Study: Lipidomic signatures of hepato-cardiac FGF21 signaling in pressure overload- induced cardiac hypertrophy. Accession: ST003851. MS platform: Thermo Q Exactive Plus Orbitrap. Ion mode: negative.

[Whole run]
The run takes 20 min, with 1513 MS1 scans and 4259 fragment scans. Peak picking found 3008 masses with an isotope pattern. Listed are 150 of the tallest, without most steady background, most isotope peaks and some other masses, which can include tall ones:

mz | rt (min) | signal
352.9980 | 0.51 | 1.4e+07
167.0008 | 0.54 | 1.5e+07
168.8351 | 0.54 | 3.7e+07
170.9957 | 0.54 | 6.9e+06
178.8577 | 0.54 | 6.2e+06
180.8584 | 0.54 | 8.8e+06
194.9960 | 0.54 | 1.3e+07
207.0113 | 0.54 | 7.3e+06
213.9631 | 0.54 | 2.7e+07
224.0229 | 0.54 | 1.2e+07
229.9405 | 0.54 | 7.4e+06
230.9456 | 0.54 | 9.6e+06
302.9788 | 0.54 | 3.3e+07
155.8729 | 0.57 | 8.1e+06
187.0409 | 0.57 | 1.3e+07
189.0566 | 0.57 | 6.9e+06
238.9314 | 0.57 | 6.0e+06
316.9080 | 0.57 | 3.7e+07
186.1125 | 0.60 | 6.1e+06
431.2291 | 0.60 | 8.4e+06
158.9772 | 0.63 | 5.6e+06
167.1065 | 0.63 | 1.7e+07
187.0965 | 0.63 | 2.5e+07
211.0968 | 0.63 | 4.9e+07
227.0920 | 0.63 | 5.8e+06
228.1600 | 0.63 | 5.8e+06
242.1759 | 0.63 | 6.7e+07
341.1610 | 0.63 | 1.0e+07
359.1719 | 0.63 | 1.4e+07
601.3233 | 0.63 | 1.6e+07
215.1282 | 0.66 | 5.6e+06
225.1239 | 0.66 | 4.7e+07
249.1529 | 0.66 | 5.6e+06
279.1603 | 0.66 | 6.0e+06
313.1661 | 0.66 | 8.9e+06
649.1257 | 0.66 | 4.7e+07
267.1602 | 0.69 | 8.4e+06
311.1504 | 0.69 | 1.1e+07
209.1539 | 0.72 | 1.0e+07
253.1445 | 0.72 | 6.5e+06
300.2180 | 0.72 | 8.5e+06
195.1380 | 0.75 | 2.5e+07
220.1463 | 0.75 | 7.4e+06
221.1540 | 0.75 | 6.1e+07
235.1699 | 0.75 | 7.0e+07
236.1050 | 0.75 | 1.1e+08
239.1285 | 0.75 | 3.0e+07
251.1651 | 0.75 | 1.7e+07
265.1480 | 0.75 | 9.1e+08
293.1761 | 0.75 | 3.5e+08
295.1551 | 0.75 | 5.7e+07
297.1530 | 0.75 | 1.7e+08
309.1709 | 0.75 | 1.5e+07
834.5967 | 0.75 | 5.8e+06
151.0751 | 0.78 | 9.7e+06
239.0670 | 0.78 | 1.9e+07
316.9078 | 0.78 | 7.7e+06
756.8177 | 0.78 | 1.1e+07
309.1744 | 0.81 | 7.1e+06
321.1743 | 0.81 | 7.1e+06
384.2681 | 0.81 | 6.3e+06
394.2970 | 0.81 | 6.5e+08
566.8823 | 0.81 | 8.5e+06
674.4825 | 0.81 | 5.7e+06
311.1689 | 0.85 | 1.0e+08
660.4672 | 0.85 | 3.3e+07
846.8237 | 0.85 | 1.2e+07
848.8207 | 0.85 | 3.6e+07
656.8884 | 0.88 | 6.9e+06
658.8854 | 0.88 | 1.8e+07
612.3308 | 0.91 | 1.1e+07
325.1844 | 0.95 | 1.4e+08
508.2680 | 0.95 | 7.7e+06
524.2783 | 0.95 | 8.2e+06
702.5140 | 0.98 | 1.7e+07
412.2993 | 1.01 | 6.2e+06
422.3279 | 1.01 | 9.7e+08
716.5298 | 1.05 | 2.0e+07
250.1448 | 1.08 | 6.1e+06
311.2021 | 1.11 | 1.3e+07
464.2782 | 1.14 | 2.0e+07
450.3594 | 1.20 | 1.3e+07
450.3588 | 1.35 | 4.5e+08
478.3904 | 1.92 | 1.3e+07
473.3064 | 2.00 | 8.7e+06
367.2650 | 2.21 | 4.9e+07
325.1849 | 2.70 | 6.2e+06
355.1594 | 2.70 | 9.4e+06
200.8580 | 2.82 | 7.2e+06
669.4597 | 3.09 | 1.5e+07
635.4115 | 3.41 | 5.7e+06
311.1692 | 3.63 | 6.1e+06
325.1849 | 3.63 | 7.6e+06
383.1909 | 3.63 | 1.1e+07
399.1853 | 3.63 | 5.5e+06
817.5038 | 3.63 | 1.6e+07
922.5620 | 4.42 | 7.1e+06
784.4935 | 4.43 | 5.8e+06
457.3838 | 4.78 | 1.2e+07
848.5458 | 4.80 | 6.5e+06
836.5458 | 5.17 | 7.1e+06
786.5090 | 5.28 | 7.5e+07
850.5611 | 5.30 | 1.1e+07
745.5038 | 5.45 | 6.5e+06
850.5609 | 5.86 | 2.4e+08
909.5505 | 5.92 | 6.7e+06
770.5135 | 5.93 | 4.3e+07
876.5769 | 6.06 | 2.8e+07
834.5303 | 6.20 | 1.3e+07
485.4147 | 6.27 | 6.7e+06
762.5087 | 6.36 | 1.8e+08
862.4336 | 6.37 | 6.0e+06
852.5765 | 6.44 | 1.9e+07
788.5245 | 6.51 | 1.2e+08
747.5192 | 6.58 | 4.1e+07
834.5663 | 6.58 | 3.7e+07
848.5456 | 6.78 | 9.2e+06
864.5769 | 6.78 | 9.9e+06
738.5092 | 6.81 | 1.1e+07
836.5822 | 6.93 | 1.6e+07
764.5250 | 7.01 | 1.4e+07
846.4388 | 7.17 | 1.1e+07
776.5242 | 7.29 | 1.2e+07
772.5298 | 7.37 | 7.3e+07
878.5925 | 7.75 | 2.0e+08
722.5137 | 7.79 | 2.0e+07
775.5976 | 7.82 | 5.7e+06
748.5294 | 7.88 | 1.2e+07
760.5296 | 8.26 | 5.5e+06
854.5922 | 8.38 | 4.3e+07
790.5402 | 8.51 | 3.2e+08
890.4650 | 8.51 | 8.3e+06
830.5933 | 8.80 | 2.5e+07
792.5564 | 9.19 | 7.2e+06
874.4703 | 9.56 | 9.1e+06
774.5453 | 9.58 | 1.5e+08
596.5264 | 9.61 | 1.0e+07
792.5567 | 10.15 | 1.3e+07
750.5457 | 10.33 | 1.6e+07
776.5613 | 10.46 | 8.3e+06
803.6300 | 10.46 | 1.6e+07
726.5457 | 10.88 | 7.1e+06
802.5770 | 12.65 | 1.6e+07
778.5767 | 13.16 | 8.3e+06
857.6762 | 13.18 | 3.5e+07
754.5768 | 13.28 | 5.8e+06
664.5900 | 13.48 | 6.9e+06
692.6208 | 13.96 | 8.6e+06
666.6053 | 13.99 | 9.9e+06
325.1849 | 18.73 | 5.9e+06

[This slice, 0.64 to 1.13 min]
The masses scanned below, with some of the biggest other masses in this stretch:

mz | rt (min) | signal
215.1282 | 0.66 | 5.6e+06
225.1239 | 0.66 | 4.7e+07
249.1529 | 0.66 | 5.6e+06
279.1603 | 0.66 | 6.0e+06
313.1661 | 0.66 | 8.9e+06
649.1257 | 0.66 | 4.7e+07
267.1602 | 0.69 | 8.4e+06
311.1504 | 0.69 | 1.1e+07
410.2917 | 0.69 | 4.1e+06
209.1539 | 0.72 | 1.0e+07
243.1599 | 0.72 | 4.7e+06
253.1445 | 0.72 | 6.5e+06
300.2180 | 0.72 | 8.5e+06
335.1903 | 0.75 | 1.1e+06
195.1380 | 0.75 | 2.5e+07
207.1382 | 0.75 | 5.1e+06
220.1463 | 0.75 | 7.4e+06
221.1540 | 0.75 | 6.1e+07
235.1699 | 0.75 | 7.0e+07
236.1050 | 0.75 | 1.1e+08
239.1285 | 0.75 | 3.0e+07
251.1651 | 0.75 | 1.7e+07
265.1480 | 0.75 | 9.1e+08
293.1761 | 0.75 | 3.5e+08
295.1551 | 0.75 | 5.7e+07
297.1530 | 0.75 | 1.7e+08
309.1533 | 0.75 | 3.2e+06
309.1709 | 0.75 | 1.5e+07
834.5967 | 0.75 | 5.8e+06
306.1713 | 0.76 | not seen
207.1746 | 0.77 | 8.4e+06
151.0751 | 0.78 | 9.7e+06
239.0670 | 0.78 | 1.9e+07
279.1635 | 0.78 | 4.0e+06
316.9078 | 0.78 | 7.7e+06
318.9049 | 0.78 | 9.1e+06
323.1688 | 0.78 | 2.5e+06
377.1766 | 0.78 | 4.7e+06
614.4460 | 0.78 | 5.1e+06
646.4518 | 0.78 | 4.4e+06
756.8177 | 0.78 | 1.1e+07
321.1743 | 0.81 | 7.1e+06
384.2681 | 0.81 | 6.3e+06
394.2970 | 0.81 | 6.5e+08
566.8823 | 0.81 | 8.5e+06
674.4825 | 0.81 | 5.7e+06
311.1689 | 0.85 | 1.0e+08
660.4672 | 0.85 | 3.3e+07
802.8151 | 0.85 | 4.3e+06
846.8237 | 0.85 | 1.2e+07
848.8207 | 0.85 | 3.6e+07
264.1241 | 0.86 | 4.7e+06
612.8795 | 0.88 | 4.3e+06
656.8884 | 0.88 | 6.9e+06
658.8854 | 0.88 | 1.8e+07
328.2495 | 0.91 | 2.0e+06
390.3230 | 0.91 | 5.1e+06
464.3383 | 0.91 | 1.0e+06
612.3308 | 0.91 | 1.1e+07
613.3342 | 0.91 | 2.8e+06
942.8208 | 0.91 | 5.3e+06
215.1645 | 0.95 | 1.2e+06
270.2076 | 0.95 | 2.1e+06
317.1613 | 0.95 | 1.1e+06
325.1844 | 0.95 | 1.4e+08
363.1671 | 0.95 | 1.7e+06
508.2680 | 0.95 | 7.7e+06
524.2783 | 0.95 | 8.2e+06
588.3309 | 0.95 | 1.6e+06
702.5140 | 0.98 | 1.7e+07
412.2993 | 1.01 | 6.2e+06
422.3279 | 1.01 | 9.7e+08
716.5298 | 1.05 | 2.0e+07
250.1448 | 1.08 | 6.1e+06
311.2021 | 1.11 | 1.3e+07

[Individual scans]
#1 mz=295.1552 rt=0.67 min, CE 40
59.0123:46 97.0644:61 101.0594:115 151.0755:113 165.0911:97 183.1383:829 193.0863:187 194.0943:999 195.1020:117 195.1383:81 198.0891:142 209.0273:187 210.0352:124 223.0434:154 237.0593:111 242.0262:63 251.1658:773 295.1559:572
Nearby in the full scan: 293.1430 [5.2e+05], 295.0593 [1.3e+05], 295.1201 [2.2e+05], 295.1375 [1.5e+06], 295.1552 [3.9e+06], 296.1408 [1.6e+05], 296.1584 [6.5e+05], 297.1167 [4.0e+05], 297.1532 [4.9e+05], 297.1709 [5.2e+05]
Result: C16H23O5-; most likely C16H24O5 as [M-H]-. No structure assigned. Confidence 0.72.
Peak assignments:
  295.1559 C16H23O5- precursor
  251.1658 C15H23O3- (loss of CO2)
  198.0891 C10H14O4-•
  195.1383 C12H19O2- (loss of C4H4O3)
  195.1020 C11H15O3- (loss of C5H8O2)
  194.0943 C11H14O3-•
  193.0863 C11H13O3- (loss of C5H10O2)
  183.1383 C11H19O2- (loss of C5H4O3)
  165.0911 C10H13O2- (loss of C6H10O3)
  151.0755 C9H11O2- (loss of C7H12O3)

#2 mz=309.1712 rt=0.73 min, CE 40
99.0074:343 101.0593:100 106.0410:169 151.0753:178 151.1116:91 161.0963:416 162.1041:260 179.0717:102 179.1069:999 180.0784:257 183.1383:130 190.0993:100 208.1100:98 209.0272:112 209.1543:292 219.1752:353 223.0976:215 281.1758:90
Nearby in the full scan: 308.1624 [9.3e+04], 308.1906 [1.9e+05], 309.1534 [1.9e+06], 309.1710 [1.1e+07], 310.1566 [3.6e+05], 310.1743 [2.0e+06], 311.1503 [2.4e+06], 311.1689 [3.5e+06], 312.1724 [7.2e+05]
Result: C17H25O5-; most likely C17H26O5 as [M-H]-. No structure assigned. Confidence 0.92.
Peak assignments:
  281.1758 C16H25O4- (loss of CO)
  223.0976 C12H15O4- (loss of C5H10O)
  219.1752 C15H23O- (loss of C2H2O4)
  209.1543 C13H21O2- (loss of C4H4O3)
  190.0993 C12H14O2-•
  183.1383 C11H19O2- (loss of C6H6O3)
  180.0784 C10H12O3-•
  179.1069 C11H15O2- (loss of C6H10O3)
  179.0717 C10H11O3- (loss of C7H14O2)
  162.1041 C11H14O-•
  161.0963 C11H13O- (loss of C6H12O4)

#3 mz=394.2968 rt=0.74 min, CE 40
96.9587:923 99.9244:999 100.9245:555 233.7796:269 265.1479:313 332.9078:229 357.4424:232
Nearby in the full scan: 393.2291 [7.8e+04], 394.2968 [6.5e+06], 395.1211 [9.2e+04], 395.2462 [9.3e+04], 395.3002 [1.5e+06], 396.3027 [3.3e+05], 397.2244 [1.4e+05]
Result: Tentative composition C23H40NO4-. Much of the strong signal is not assigned to this ion.

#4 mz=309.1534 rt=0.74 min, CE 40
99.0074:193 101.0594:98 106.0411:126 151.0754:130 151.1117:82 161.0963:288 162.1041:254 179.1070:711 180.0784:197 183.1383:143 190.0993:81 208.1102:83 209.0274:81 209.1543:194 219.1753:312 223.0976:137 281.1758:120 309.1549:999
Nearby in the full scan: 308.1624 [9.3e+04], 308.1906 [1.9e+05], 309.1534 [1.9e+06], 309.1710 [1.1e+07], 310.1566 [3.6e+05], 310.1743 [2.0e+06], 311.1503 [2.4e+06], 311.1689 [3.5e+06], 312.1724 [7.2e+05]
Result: No confident formula. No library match. The spectrum may be mixed.

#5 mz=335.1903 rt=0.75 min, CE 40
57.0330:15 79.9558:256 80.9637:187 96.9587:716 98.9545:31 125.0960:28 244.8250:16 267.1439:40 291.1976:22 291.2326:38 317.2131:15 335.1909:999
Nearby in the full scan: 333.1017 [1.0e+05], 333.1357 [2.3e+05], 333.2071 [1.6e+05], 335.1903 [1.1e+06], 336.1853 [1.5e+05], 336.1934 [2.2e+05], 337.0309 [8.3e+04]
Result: Tentative composition C16H31O5S-. This ion alone may not settle the call.

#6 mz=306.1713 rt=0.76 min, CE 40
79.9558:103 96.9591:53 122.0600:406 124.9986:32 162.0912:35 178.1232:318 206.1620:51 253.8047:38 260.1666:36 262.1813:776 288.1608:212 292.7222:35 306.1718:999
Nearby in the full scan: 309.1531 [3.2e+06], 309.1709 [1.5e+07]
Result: C17H24NO4-; most likely C17H25NO4 as [M-H]-. No structure assigned. Confidence 0.76.
Peak assignments:
  306.1718 C17H24NO4- precursor
  288.1608 C17H22NO3- (loss of H2O)
  262.1813 C16H24NO2- (loss of CO2)
  178.1232 C11H16NO- (loss of C6H8O3)

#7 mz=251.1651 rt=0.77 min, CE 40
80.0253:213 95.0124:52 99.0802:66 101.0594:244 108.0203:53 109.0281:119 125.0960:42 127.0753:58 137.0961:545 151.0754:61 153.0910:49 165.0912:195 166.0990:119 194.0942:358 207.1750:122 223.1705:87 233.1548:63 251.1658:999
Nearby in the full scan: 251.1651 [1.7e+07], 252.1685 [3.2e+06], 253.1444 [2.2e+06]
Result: Precursor loses H2O to 233.1548, CO to 223.1705, CO2 to 207.1750. No confident formula. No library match.

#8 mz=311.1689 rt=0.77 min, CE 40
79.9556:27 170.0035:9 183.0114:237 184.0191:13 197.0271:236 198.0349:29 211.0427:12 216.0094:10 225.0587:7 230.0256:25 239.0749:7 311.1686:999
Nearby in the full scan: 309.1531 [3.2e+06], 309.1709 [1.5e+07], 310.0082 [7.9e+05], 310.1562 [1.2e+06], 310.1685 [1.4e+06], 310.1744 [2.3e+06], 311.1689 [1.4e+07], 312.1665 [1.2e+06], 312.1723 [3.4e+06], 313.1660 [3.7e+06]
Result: C17H27O3S-; most likely C17H28O3S as [M-H]-. No structure assigned. Confidence 0.95.
Peak assignments:
  311.1686 C17H27O3S- precursor
  211.0427 C10H11O3S- (loss of C7H16)
  198.0349 C9H10O3S-•
  197.0271 C9H9O3S- (loss of C8H18)
  183.0114 C8H7O3S- (loss of C9H20)
Candidates for C17H28O3S [M-H]-, with the chance of each:
  4-undecan-3-ylbenzenesulfonic acid, CCCCCCCCC(CC)c1ccc(S(=O)(=O)O)cc1: 0.13
  4-undecan-6-ylbenzenesulfonic acid, CCCCCC(CCCCC)c1ccc(S(=O)(=O)O)cc1: 0.11
  C11-LAS, CCCCCCC(CCCC)c1ccc(S(=O)(=O)O)cc1: 0.07
  4-undecan-2-ylbenzenesulfonic acid, CCCCCCCCCC(C)c1ccc(S(=O)(=O)O)cc1: 0.07
  something else: 0.62

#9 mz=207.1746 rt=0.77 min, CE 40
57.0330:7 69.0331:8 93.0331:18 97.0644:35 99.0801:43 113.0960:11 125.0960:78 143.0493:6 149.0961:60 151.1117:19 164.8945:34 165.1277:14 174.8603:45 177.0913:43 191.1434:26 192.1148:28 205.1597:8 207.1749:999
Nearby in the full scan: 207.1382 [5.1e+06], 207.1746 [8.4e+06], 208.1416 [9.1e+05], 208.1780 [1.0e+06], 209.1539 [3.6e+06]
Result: Precursor loses C3H6 to 165.1277, C4H8 to 151.1117. No confident formula. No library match.

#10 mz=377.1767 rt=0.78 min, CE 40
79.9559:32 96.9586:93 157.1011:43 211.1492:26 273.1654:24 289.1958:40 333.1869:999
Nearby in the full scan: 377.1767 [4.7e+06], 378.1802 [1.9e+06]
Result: Tentative composition C24H25O4-.

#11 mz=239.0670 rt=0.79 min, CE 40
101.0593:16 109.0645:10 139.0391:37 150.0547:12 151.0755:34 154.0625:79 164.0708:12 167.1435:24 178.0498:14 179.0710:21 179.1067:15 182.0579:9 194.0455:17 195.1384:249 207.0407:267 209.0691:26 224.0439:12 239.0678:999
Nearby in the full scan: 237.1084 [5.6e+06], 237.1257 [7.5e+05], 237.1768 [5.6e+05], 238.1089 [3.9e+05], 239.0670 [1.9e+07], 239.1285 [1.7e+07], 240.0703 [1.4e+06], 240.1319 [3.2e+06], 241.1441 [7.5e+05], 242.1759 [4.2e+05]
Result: Ion formula C10H11N2O5-; adduct and structure open. Confidence 0.98.
Peak assignments:
  239.0678 C10H11N2O5- precursor
  207.0407 C9H7N2O4- (loss of CH4O)
  194.0455 C9H8NO4- (loss of CH3NO)
  164.0708 C9H10NO2- (loss of CHNO3)
  154.0625 C8H10O3-•
  151.0755 C9H11O2- (loss of CN2O3)
  139.0391 C7H7O3- (loss of C3H4N2O2)

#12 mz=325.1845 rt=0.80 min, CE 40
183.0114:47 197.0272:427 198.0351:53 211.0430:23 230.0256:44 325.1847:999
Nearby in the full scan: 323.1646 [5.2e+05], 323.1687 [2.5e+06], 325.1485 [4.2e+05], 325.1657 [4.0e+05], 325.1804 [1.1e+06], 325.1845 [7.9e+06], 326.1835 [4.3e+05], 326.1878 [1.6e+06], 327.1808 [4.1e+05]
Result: C18H29O3S-; most likely C18H30O3S as [M-H]-. No structure assigned. Confidence 0.97. Likely class: Benzene and substituted derivatives.
Peak assignments:
  325.1847 C18H29O3S- precursor
  211.0430 C10H11O3S- (loss of C8H18)
  198.0351 C9H10O3S-•
  197.0272 C9H9O3S- (loss of C9H20)
  183.0114 C8H7O3S- (loss of C10H22)
Candidates for C18H30O3S [M-H]-, with the chance of each:
  4-dodecan-3-ylbenzenesulfonic acid, CCCCCCCCCC(CC)c1ccc(S(=O)(=O)O)cc1: 0.28
  something else: 0.72

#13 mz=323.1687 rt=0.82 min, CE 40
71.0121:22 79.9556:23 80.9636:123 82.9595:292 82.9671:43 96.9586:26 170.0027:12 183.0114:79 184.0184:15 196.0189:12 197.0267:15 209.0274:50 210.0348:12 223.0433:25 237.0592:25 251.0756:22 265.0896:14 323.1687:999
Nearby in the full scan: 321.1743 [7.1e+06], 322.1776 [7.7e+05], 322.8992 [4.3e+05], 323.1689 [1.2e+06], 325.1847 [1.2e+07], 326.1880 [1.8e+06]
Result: Tentative composition C18H27O3S-. The call may need more than this one scan.

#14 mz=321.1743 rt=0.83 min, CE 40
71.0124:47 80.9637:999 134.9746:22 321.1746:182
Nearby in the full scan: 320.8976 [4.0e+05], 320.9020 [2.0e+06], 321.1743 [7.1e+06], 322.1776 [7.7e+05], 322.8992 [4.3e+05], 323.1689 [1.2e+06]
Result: Ion formula C15H29O5S-; adduct and structure open. This ion alone may not settle the call. Much of the strong signal is not assigned to this ion.

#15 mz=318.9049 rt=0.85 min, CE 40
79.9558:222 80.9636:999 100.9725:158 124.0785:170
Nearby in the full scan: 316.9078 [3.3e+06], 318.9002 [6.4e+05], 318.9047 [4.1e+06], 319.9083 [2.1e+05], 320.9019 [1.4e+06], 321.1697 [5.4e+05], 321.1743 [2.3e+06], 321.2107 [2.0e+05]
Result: Reads as inorganic or metal-containing ion. Confidence 0.65.

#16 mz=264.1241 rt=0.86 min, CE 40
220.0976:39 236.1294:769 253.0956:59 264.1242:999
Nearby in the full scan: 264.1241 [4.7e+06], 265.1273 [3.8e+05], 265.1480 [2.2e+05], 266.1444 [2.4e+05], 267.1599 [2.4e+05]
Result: Ion C14H18NO4-; neutral C14H19NO4, RDBE 6; structure open.
Peak assignments:
  264.1242 C14H18NO4- precursor
  236.1294 C13H18NO3- (loss of CO)
  220.0976 C12H14NO3- (loss of C2H4O)

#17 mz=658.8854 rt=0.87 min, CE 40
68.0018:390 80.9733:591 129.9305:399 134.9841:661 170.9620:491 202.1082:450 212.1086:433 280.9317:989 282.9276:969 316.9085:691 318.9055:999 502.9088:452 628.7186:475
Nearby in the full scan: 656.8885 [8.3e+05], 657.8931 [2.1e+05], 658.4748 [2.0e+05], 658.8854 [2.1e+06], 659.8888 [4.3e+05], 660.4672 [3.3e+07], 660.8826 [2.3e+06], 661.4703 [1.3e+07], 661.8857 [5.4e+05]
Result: Reads as inorganic or metal-containing ion. Confidence 0.65.

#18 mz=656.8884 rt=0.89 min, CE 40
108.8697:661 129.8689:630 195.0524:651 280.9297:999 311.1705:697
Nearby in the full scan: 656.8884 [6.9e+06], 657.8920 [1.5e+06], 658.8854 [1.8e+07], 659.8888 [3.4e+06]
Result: Reads as inorganic or metal-containing ion. Confidence 0.65.

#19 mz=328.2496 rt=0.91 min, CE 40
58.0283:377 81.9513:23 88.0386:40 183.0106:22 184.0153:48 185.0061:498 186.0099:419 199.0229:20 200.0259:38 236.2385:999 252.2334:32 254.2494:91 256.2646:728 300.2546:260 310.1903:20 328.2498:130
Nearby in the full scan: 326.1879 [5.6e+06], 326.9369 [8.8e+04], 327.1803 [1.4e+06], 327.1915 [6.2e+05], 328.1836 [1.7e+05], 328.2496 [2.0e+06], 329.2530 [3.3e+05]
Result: Tentative composition C18H34NO4-. Confidence 0.89.
Peak assignments:
  328.2498 C18H34NO4- precursor
  300.2546 C17H34NO3- (loss of CO)
  256.2646 C16H34NO- (loss of C2O3)
  254.2494 C16H32NO- (loss of C2H2O3)
  236.2385 C16H30N- (loss of C2H4O4)

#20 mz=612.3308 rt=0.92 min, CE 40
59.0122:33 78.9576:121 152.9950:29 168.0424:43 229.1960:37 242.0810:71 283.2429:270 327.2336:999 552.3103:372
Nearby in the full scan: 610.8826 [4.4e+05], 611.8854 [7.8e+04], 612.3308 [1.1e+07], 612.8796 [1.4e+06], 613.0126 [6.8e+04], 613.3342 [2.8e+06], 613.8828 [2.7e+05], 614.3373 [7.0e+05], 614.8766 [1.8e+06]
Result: Level 3: LPC 22:6 | C30H50NO7P | [M+HCOO]-.
Peak assignments:
  552.3103 C29H47NO7P- (loss of C2H4O2)
  327.2336 C22H31O2-
  283.2429 C21H31-
  168.0424 C4H11NO4P-

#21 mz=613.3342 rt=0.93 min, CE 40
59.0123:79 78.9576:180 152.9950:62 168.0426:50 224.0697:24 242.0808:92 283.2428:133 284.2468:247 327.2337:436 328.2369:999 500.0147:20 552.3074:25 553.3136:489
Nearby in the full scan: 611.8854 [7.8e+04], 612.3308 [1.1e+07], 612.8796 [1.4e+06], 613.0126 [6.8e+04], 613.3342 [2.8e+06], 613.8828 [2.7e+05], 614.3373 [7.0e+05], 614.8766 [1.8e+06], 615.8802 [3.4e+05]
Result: Ion formula C31H51NO9P-; adduct and structure open. The selected precursor is its M+1 isotope peak.

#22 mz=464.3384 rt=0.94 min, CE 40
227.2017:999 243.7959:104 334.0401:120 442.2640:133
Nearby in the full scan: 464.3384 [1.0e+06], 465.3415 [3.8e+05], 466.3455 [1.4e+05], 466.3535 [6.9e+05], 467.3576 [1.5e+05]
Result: Tentative composition C27H46NO5-. Confidence 0.64.
Peak assignments:
  227.2017 C14H27O2-

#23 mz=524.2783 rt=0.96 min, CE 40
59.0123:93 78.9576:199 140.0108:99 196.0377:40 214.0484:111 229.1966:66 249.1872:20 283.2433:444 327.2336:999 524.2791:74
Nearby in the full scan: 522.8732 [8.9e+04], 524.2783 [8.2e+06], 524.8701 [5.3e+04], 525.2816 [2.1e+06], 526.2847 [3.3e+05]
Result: lysophosphatidylethanolamine; LPE 22:6; C27H44NO7P; [M-H]-.
Peak assignments:
  524.2791 C27H43NO7P- precursor
  327.2336 C22H31O2- (loss of C5H12NO5P)
  283.2433 C21H31-
  229.1966 C17H25-
  214.0484 C5H13NO6P-
  140.0108 C2H7NO4P-

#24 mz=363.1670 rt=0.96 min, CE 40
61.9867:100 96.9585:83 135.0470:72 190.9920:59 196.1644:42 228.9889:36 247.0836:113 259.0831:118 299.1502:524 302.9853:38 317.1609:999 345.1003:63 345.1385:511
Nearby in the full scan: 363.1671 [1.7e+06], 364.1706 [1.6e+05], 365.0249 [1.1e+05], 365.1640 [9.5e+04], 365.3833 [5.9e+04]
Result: Precursor loses CH2O2 to 317.1609, CH2O2 + H2O to 299.1502. No confident formula. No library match.

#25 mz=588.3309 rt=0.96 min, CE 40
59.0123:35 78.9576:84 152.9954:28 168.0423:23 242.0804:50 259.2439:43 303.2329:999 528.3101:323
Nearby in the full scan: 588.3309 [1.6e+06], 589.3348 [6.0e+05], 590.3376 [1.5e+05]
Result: Level 3: LPC 20:4 | C28H50NO7P | [M+HCOO]-.
Peak assignments:
  528.3101 C27H47NO7P- (loss of C2H4O2)
  303.2329 C20H31O2-
  259.2439 C19H31-
  242.0804 C7H17NO6P-

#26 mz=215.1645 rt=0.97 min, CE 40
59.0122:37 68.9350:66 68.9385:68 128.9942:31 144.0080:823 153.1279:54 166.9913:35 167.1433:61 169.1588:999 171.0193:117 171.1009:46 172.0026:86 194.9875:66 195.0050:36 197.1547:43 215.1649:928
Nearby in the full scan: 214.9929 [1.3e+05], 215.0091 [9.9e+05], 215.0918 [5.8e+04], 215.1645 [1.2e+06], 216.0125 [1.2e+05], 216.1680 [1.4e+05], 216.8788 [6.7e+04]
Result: Precursor loses CH2O2 to 169.1588. No confident formula. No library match. The spectrum may be mixed.

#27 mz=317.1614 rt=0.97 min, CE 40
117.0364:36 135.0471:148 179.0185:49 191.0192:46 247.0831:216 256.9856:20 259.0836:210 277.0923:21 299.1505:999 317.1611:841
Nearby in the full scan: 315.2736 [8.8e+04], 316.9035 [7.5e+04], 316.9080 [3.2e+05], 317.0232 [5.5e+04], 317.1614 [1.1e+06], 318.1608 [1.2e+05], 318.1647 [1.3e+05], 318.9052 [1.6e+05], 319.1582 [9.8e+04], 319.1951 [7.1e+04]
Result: Precursor loses H2O to 299.1505. Ranked ion formulas (unconfirmed): C15H25O7-, score 0.89; C16H21N4O3-, score 0.11. The first would be C15H26O7 as [M-H]-. If C15H25O7-: peaks explained: 299.1505 C15H23O6-, 247.0831 C10H15O7-, 191.0192 C6H7O7-. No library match.

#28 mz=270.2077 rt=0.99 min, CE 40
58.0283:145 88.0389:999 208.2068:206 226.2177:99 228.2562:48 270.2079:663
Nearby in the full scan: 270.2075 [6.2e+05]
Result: C15H28NO3-; most likely C15H29NO3 as [M-H]-. No structure assigned.

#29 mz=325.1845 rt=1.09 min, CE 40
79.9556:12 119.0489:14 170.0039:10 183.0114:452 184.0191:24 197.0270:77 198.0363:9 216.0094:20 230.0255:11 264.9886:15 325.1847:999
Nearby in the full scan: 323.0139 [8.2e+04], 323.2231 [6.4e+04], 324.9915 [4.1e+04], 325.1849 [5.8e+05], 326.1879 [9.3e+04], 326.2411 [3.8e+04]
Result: Tentatively 4-dodecan-6-ylbenzenesulfonic acid, CCCCCCC(CCCCC)c1ccc(S(=O)(=O)O)cc1 or a related isomer (C18H30O3S, [M-H]-). Confidence 0.52. Likely class: Benzene and substituted derivatives.
Peak assignments:
  325.1847 C18H29O3S- precursor
  197.0270 C9H9O3S- (loss of C9H20)
  183.0114 C8H7O3S- (loss of C10H22)

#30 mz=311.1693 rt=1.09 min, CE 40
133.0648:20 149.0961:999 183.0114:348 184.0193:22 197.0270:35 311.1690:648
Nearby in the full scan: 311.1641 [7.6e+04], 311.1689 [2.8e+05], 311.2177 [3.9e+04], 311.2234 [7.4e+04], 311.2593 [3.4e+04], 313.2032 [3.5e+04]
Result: C17H27O3S-; most likely C17H28O3S as [M-H]-. No structure assigned. Confidence 0.93. Likely class: Benzene and substituted derivatives. A better scan would help confirm this.
Peak assignments:
  311.1690 C17H27O3S- precursor
  183.0114 C8H7O3S- (loss of C9H20)
  149.0961 C10H13O- (loss of C7H14O2S)
Candidates for C17H28O3S [M-H]-, with the chance of each:
  4-undecan-3-ylbenzenesulfonic acid, CCCCCCCCC(CC)c1ccc(S(=O)(=O)O)cc1: 0.12
  4-undecan-6-ylbenzenesulfonic acid, CCCCCC(CCCCC)c1ccc(S(=O)(=O)O)cc1: 0.10
  C11-LAS, CCCCCCC(CCCC)c1ccc(S(=O)(=O)O)cc1: 0.06
  4-undecan-2-ylbenzenesulfonic acid, CCCCCCCCCC(C)c1ccc(S(=O)(=O)O)cc1: 0.06
  something else: 0.66

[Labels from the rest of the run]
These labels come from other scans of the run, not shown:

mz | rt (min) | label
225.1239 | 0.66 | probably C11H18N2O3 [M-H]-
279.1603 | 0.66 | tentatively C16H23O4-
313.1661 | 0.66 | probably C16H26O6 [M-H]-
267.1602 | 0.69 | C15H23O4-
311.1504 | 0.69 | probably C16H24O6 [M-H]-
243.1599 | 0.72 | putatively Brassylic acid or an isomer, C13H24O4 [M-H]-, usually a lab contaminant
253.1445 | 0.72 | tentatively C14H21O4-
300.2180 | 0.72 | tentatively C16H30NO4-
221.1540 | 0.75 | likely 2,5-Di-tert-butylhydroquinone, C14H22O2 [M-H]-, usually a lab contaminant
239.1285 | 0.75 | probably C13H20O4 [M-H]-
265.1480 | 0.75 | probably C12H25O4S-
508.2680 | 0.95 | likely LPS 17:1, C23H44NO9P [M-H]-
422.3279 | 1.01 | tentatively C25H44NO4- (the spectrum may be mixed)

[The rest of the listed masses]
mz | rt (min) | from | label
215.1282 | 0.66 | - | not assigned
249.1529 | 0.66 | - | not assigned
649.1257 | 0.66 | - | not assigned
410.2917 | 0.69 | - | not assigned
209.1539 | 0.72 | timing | probably an in-source fragment of the molecule that gives 309.1709 (C17H26O5)
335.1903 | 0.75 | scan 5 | tentatively C16H31O5S-
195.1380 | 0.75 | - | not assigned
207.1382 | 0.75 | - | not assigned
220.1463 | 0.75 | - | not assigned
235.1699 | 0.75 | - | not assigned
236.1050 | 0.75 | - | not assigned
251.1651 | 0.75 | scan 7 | not assigned
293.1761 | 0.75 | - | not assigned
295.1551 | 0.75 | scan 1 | probably C16H24O5 [M-H]-
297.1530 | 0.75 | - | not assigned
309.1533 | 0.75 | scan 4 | not assigned
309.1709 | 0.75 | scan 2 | probably C17H26O5 [M-H]-
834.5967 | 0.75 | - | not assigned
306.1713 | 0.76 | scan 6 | probably C17H25NO4 [M-H]- (not in the survey scan, so doubtful)
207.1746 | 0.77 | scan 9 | not assigned
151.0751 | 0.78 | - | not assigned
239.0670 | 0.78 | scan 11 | C10H11N2O5-
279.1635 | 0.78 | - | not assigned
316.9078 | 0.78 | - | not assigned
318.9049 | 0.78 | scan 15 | probably an inorganic or metal-containing ion
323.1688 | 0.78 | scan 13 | tentatively C18H27O3S-
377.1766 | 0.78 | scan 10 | tentatively C24H25O4-
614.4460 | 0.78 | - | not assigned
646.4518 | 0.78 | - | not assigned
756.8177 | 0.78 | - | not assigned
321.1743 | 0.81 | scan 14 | probably C15H29O5S- (the spectrum may be mixed)
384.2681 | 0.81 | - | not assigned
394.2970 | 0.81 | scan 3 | tentatively C23H40NO4- (the spectrum may be mixed)
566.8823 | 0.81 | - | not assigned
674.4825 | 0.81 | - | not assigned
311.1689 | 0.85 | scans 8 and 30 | probably C17H28O3S [M-H]-
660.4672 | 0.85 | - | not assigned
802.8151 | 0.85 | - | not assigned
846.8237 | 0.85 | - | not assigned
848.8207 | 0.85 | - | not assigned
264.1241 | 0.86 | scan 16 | C14H18NO4-
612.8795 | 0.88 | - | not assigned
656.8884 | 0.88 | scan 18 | probably an inorganic or metal-containing ion
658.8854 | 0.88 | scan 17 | probably an inorganic or metal-containing ion
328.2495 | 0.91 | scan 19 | tentatively C18H34NO4-
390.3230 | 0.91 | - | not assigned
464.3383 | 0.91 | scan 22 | tentatively C27H46NO5-
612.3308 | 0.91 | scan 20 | LPC 22:6, C30H50NO7P [M+HCOO]-
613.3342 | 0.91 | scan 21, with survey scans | probably an isotope peak of 612.3308
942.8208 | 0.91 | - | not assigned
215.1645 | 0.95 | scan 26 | not assigned
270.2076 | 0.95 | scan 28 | probably C15H29NO3 [M-H]-
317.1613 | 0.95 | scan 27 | not assigned
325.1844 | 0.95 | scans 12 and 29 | tentatively 4-dodecan-6-ylbenzenesulfonic acid or an isomer, C18H30O3S [M-H]-, usually a lab contaminant
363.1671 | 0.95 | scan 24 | not assigned
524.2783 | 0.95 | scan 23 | LPE 22:6, C27H44NO7P [M-H]-
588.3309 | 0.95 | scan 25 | LPC 20:4, C28H50NO7P [M+HCOO]-
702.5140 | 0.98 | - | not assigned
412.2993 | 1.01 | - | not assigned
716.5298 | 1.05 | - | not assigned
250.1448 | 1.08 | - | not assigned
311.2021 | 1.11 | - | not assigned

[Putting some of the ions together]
- At 0.75 min, 2 masses probably come from one molecule, C17H26O5: 309.1709 [M-H]- and 209.1539 fragment.